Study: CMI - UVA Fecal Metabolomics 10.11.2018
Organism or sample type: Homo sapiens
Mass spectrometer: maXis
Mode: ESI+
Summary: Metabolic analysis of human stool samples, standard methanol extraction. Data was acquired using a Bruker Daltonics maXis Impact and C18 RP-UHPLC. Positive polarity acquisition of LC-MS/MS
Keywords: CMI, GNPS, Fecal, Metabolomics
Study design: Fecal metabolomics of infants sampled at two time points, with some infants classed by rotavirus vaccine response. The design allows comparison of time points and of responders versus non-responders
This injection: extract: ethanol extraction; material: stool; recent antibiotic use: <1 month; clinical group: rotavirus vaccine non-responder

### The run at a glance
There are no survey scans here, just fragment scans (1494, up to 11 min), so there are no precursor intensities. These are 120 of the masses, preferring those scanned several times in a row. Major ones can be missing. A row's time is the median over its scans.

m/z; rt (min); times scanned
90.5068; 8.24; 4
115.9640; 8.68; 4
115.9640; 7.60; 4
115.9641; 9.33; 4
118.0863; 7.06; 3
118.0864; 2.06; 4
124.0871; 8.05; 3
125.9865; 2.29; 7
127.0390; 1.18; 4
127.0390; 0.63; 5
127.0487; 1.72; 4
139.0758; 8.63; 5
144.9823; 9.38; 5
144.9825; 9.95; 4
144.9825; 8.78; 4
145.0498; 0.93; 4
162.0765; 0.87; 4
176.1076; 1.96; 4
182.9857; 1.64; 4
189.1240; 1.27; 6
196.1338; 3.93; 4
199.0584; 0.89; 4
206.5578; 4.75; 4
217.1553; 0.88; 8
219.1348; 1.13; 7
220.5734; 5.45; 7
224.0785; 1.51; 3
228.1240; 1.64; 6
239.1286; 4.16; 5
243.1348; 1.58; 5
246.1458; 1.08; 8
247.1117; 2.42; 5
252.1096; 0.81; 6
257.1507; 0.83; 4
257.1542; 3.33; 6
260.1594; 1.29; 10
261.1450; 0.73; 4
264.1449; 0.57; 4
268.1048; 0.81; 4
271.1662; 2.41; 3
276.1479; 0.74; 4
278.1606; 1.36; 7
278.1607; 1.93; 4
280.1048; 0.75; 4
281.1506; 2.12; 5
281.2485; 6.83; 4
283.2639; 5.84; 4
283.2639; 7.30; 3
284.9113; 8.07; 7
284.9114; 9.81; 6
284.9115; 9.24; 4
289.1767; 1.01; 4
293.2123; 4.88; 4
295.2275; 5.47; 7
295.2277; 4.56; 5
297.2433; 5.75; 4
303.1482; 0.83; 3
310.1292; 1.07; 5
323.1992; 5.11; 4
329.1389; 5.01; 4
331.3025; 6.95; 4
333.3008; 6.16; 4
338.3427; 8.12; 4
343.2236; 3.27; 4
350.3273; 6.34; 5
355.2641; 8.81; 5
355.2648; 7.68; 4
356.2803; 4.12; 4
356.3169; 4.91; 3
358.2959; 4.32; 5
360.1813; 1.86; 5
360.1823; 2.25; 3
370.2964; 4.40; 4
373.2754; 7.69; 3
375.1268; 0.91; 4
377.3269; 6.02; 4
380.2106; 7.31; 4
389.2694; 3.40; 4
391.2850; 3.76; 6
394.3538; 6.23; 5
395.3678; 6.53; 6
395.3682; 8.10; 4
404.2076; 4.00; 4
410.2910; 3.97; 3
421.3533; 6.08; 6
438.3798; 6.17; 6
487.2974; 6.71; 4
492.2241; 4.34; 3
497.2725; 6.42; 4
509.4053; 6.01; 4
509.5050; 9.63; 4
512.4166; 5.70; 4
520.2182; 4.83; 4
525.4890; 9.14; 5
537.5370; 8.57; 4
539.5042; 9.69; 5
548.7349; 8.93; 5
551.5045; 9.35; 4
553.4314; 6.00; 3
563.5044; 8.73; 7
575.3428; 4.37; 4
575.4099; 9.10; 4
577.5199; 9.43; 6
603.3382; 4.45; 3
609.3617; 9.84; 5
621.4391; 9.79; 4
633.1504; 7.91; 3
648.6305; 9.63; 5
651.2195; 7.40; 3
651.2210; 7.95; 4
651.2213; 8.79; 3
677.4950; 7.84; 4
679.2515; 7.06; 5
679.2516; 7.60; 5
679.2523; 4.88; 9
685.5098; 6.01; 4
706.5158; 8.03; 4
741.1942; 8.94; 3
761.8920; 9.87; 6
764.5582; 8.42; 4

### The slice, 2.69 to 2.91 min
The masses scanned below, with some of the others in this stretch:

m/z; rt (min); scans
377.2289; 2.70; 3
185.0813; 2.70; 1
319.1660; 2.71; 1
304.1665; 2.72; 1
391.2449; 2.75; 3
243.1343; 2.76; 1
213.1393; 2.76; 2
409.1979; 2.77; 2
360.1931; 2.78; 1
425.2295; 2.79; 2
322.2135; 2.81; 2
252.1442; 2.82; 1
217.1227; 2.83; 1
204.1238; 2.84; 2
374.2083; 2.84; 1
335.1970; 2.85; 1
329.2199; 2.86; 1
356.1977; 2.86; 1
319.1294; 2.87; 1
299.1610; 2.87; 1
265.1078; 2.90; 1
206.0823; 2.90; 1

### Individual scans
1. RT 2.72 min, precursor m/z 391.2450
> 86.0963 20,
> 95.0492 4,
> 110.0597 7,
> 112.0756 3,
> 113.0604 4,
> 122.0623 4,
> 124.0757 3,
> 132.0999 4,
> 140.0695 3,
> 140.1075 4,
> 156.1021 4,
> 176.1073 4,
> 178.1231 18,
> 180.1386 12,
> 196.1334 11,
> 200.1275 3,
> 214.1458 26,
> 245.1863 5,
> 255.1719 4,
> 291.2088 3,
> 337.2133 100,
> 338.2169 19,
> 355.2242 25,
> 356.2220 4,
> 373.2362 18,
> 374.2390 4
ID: C18H35N2O7+; most likely C18H34N2O7 as [M+H]+. No structure assigned.

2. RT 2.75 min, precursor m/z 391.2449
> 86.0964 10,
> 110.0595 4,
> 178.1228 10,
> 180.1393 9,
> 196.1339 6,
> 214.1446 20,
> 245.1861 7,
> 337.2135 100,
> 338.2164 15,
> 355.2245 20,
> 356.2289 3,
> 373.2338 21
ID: C18H35N2O7+; most likely C18H34N2O7 as [M+H]+. No structure assigned.

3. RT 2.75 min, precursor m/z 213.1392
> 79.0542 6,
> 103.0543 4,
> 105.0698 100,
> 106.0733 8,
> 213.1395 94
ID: The ion is C14H17N2+.
Peaks:
m/z 79.0542 C6H7+
m/z 103.0543 C8H7+
m/z 105.0698 C8H9+
m/z 213.1395 C14H17N2+ precursor
Possible structures for C14H17N2 [M]+ (probability):
4-methyl-1-[(3-methylphenyl)methyl]pyridin-1-ium-2-amine, Cc1cccc(C[n+]2ccc(C)cc2N)c1, p=0.15
3-methyl-1-[(3-methylphenyl)methyl]pyridin-1-ium-2-amine, Cc1cccc(C[n+]2cccc(C)c2N)c1, p=0.13
5-methyl-1-[(3-methylphenyl)methyl]pyridin-1-ium-2-amine, Cc1cccc(C[n+]2cc(C)ccc2N)c1, p=0.09
something else, p=0.63

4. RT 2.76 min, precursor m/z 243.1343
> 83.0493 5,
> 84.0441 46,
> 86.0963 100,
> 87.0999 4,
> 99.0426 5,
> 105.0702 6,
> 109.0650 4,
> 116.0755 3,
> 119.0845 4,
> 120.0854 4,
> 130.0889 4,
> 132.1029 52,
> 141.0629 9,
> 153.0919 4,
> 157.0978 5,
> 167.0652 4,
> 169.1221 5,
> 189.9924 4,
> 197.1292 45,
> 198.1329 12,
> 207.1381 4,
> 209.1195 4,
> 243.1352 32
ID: C11H19N2O4+; most likely C11H18N2O4 as [M+H]+. No structure assigned.
Peaks:
m/z 83.0493 C5H7O+
m/z 84.0441 C4H6NO+
m/z 86.0963 C5H12N+
m/z 105.0702 C8H9+
m/z 109.0650 C7H9O+
m/z 157.0978 C7H13N2O2+
m/z 169.1221 C10H17O2+
m/z 197.1292 C10H17N2O2+
m/z 243.1352 C11H19N2O4+ precursor
Possible structures for C11H18N2O4 [M+H]+ (probability):
Pyroglutamylleucine, CC(C)CC(NC(=O)C1CCC(=O)N1)C(=O)O, p=0.13
CC(C)CC1NC(=O)C(CCC(=O)O)NC1=O, p=0.03
something else, p=0.84

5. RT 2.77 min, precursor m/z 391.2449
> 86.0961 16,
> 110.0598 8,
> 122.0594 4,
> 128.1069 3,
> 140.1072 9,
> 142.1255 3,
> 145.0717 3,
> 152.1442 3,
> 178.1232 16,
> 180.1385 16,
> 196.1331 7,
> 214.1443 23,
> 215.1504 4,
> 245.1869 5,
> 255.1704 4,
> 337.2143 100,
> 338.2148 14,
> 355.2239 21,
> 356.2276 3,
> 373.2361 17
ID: C18H35N2O7+; most likely C18H34N2O7 as [M+H]+. No structure assigned.

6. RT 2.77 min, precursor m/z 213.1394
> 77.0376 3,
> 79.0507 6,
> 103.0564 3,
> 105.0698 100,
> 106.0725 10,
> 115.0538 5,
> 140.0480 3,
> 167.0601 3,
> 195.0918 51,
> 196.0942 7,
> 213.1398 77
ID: C14H17N2+; most likely C14H16N2 as [M+H]+. No structure assigned.
Peaks:
m/z 105.0698 C8H9+
m/z 115.0538 C9H7+
m/z 213.1398 C14H17N2+ precursor

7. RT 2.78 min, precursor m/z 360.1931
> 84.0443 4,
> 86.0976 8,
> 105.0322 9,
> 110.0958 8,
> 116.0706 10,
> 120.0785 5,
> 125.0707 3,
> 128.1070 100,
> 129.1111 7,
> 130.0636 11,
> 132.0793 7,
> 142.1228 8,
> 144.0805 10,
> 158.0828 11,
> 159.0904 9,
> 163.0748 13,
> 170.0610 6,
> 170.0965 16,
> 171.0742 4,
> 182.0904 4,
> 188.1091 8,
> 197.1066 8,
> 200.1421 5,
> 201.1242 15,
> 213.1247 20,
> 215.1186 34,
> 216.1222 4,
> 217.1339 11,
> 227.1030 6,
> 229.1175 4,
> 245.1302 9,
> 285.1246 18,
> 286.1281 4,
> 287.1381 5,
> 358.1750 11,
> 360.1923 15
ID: C19H26N3O4+; most likely C19H25N3O4 as [M+H]+. No structure assigned.
Peaks:
m/z 110.0958 C7H12N+
m/z 116.0706 C5H10NO2+
m/z 128.1070 C7H14NO+
m/z 142.1228 C8H16NO+
m/z 144.0805 C10H10N+
m/z 158.0828 C10H10N2+•
m/z 163.0748 C10H11O2+
m/z 170.0965 C12H12N+
m/z 197.1066 C13H13N2+
m/z 201.1242 C9H17N2O3+
m/z 215.1186 C13H15N2O+
m/z 217.1339 C13H17N2O+
m/z 227.1030 C10H15N2O4+
m/z 287.1381 C16H19N2O3+
m/z 360.1923 C19H26N3O4+ precursor

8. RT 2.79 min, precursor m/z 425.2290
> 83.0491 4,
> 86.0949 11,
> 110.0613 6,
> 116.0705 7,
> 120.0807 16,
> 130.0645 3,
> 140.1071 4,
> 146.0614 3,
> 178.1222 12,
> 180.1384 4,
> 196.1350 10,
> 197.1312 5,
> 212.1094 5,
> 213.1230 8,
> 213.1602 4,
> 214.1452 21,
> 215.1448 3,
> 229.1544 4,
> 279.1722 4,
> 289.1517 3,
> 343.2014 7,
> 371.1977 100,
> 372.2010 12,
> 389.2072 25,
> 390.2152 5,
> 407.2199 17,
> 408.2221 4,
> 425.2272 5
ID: C21H33N2O7+; most likely C21H32N2O7 as [M+H]+. No structure assigned.
Peaks:
m/z 83.0491 C5H7O+
m/z 116.0705 C5H10NO2+
m/z 120.0807 C8H10N+
m/z 140.1071 C8H14NO+
m/z 178.1222 C11H16NO+
m/z 180.1384 C11H18NO+
m/z 213.1230 C10H17N2O3+
m/z 213.1602 C11H21N2O2+
m/z 229.1544 C11H21N2O3+
m/z 343.2014 C20H27N2O3+
m/z 371.1977 C21H27N2O4+
m/z 389.2072 C21H29N2O5+
m/z 425.2272 C21H33N2O7+ precursor

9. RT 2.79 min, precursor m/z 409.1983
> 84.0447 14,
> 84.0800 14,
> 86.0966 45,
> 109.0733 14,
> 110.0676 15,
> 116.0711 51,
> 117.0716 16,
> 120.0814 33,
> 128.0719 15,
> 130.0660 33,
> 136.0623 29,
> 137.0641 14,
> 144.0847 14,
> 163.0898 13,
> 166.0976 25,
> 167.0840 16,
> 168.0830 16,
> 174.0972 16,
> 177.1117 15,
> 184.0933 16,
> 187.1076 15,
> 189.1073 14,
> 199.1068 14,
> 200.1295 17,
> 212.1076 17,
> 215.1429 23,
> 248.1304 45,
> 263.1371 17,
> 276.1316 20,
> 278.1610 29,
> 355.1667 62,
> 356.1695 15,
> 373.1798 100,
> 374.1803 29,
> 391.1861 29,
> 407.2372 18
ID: The ion is C20H29N2O7+. A better scan would help confirm this.

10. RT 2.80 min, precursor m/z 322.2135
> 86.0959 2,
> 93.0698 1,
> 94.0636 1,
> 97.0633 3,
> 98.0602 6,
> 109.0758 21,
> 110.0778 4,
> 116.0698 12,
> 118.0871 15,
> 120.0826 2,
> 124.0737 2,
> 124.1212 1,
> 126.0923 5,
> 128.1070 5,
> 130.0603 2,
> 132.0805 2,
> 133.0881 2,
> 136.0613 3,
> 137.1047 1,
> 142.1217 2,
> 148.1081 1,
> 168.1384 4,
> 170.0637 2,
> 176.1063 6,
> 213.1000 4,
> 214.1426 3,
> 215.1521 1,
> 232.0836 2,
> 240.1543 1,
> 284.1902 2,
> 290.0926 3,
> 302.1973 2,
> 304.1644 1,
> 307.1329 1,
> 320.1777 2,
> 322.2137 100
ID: Ion formula probably C17H28N3O3+.
Peaks:
m/z 86.0959 C5H12N+
m/z 93.0698 C7H9+
m/z 98.0602 C5H8NO+
m/z 109.0758 C6H9N2+
m/z 116.0698 C5H10NO2+
m/z 118.0871 C5H12NO2+
m/z 128.1070 C7H14NO+
m/z 130.0603 C4H8N3O2+
m/z 132.0805 C9H10N+
m/z 142.1217 C8H16NO+
m/z 148.1081 C5H14N3O2+
m/z 168.1384 C10H18NO+
m/z 176.1063 C11H14NO+
m/z 322.2137 C17H28N3O3+ precursor

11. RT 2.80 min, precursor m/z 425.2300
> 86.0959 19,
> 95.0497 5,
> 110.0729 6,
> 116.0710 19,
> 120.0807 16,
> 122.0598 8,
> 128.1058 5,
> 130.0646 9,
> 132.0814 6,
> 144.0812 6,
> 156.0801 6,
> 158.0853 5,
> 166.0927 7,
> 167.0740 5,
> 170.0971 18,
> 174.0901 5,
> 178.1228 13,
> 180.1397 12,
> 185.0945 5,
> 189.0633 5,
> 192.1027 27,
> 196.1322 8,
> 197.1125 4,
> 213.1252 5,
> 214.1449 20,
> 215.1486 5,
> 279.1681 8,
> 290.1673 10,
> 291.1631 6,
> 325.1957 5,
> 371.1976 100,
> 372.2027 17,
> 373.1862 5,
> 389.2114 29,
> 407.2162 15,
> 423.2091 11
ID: C21H33N2O7+; most likely C21H32N2O7 as [M+H]+. No structure assigned. A better scan would help confirm this.
Peaks:
m/z 86.0959 C5H12N+
m/z 95.0497 C6H7O+
m/z 116.0710 C5H10NO2+
m/z 120.0807 C8H10N+
m/z 122.0598 C7H8NO+
m/z 130.0646 C9H8N+
m/z 132.0814 C9H10N+
m/z 144.0812 C10H10N+
m/z 156.0801 C11H10N+
m/z 170.0971 C12H12N+
m/z 178.1228 C11H16NO+
m/z 192.1027 C11H14NO2+
m/z 196.1322 C11H18NO2+
m/z 197.1125 C6H17N2O5+
m/z 325.1957 C13H29N2O7+
m/z 371.1976 C21H27N2O4+
m/z 407.2162 C21H31N2O6+

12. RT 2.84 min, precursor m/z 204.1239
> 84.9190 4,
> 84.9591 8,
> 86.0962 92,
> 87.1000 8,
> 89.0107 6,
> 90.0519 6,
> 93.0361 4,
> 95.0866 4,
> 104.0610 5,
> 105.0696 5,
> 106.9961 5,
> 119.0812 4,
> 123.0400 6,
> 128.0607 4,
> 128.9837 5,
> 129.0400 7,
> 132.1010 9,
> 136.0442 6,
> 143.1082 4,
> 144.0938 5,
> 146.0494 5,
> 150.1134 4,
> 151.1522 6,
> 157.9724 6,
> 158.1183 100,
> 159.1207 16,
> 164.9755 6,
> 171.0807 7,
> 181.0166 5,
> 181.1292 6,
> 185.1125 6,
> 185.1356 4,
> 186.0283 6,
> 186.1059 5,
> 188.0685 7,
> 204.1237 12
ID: The ion is C9H18NO4+.
Peaks:
m/z 86.0962 C5H12N+
m/z 105.0696 C8H9+
m/z 132.1010 C6H14NO2+
m/z 158.1183 C8H16NO2+
m/z 204.1237 C9H18NO4+ precursor

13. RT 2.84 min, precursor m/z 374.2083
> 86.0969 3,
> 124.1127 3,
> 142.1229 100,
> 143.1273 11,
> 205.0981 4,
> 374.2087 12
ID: Ion formula probably C20H28N3O4+.
Peaks:
m/z 142.1229 C8H16NO+
m/z 374.2087 C20H28N3O4+ precursor

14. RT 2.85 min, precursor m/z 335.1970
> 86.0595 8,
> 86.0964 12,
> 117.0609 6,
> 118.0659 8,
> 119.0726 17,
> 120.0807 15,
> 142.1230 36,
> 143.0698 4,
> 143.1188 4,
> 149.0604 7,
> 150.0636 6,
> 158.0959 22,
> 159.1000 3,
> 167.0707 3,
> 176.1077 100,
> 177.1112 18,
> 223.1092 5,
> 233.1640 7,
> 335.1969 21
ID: C18H27N2O4+; most likely C18H26N2O4 as [M+H]+. No structure assigned.
Peaks:
m/z 86.0595 C4H8NO+
m/z 86.0964 C5H12N+
m/z 118.0659 C8H8N+
m/z 119.0726 C8H9N+•
m/z 120.0807 C8H10N+
m/z 142.1230 C8H16NO+
m/z 149.0604 C9H9O2+
m/z 158.0959 C11H12N+
m/z 176.1077 C11H14NO+
m/z 233.1640 C14H21N2O+
m/z 335.1969 C18H27N2O4+ precursor

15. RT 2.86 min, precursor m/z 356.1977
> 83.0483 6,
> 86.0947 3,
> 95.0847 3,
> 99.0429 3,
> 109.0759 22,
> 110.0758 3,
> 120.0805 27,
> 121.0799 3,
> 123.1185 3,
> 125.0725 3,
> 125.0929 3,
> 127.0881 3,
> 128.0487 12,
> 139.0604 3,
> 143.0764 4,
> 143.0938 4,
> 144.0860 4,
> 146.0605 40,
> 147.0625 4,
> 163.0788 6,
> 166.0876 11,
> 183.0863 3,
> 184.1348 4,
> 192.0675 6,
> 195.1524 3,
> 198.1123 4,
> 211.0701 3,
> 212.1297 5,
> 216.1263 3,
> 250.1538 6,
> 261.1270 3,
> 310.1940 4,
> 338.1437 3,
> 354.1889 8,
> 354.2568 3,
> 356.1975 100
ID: C20H26N3O3+; most likely C20H25N3O3 as [M+H]+. No structure assigned.
Peaks:
m/z 83.0483 C5H7O+
m/z 95.0847 C7H11+
m/z 109.0759 C6H9N2+
m/z 120.0805 C8H10N+
m/z 128.0487 C9H6N+
m/z 146.0605 C9H8NO+
m/z 192.0675 C13H8N2+•
m/z 198.1123 C10H16NO3+
m/z 212.1297 C14H16N2+•
m/z 250.1538 C13H20N3O2+
m/z 261.1270 C19H17O+
m/z 356.1975 C20H26N3O3+ precursor

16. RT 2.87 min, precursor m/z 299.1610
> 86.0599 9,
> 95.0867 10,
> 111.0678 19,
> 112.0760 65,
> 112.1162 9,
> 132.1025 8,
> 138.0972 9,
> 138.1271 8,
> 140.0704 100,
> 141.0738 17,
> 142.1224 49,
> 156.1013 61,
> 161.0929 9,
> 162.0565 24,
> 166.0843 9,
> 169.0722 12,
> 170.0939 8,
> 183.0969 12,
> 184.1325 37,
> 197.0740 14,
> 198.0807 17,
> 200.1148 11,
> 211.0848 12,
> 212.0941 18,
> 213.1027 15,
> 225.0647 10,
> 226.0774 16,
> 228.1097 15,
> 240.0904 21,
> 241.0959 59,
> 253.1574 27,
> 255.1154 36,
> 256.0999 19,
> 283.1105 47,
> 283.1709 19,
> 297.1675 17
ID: Ion formula probably C14H23N2O5+.
Peaks:
m/z 86.0599 C4H8NO+
m/z 112.0760 C6H10NO+
m/z 132.1025 C6H14NO2+
m/z 138.1271 C9H16N+
m/z 140.0704 C7H10NO2+
m/z 142.1224 C8H16NO+
m/z 156.1013 C8H14NO2+
m/z 183.0969 C5H15N2O5+
m/z 184.1325 C10H18NO2+
m/z 212.0941 C13H12N2O+•
m/z 213.1027 C13H13N2O+
m/z 228.1097 C10H16N2O4+•

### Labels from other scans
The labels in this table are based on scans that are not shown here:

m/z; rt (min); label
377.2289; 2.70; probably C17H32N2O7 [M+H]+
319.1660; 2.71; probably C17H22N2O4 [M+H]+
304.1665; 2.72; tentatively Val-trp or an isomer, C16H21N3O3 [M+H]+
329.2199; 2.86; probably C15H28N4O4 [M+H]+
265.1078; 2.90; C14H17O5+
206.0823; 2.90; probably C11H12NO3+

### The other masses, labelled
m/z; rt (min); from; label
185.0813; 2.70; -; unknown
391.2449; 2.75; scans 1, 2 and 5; probably C18H34N2O7 [M+H]+
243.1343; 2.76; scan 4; probably C11H18N2O4 [M+H]+
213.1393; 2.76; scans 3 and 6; probably C14H16N2 [M+H]+
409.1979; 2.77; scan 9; probably C20H29N2O7+
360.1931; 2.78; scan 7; probably C19H25N3O4 [M+H]+
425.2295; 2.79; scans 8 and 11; probably C21H32N2O7 [M+H]+
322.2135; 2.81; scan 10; tentatively C17H28N3O3+
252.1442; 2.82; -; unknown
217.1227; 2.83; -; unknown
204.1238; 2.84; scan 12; C9H18NO4+
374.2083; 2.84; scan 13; tentatively C20H28N3O4+
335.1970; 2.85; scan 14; probably C18H26N2O4 [M+H]+
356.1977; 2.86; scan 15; probably C20H25N3O3 [M+H]+
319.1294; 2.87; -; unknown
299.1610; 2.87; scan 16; tentatively C14H23N2O5+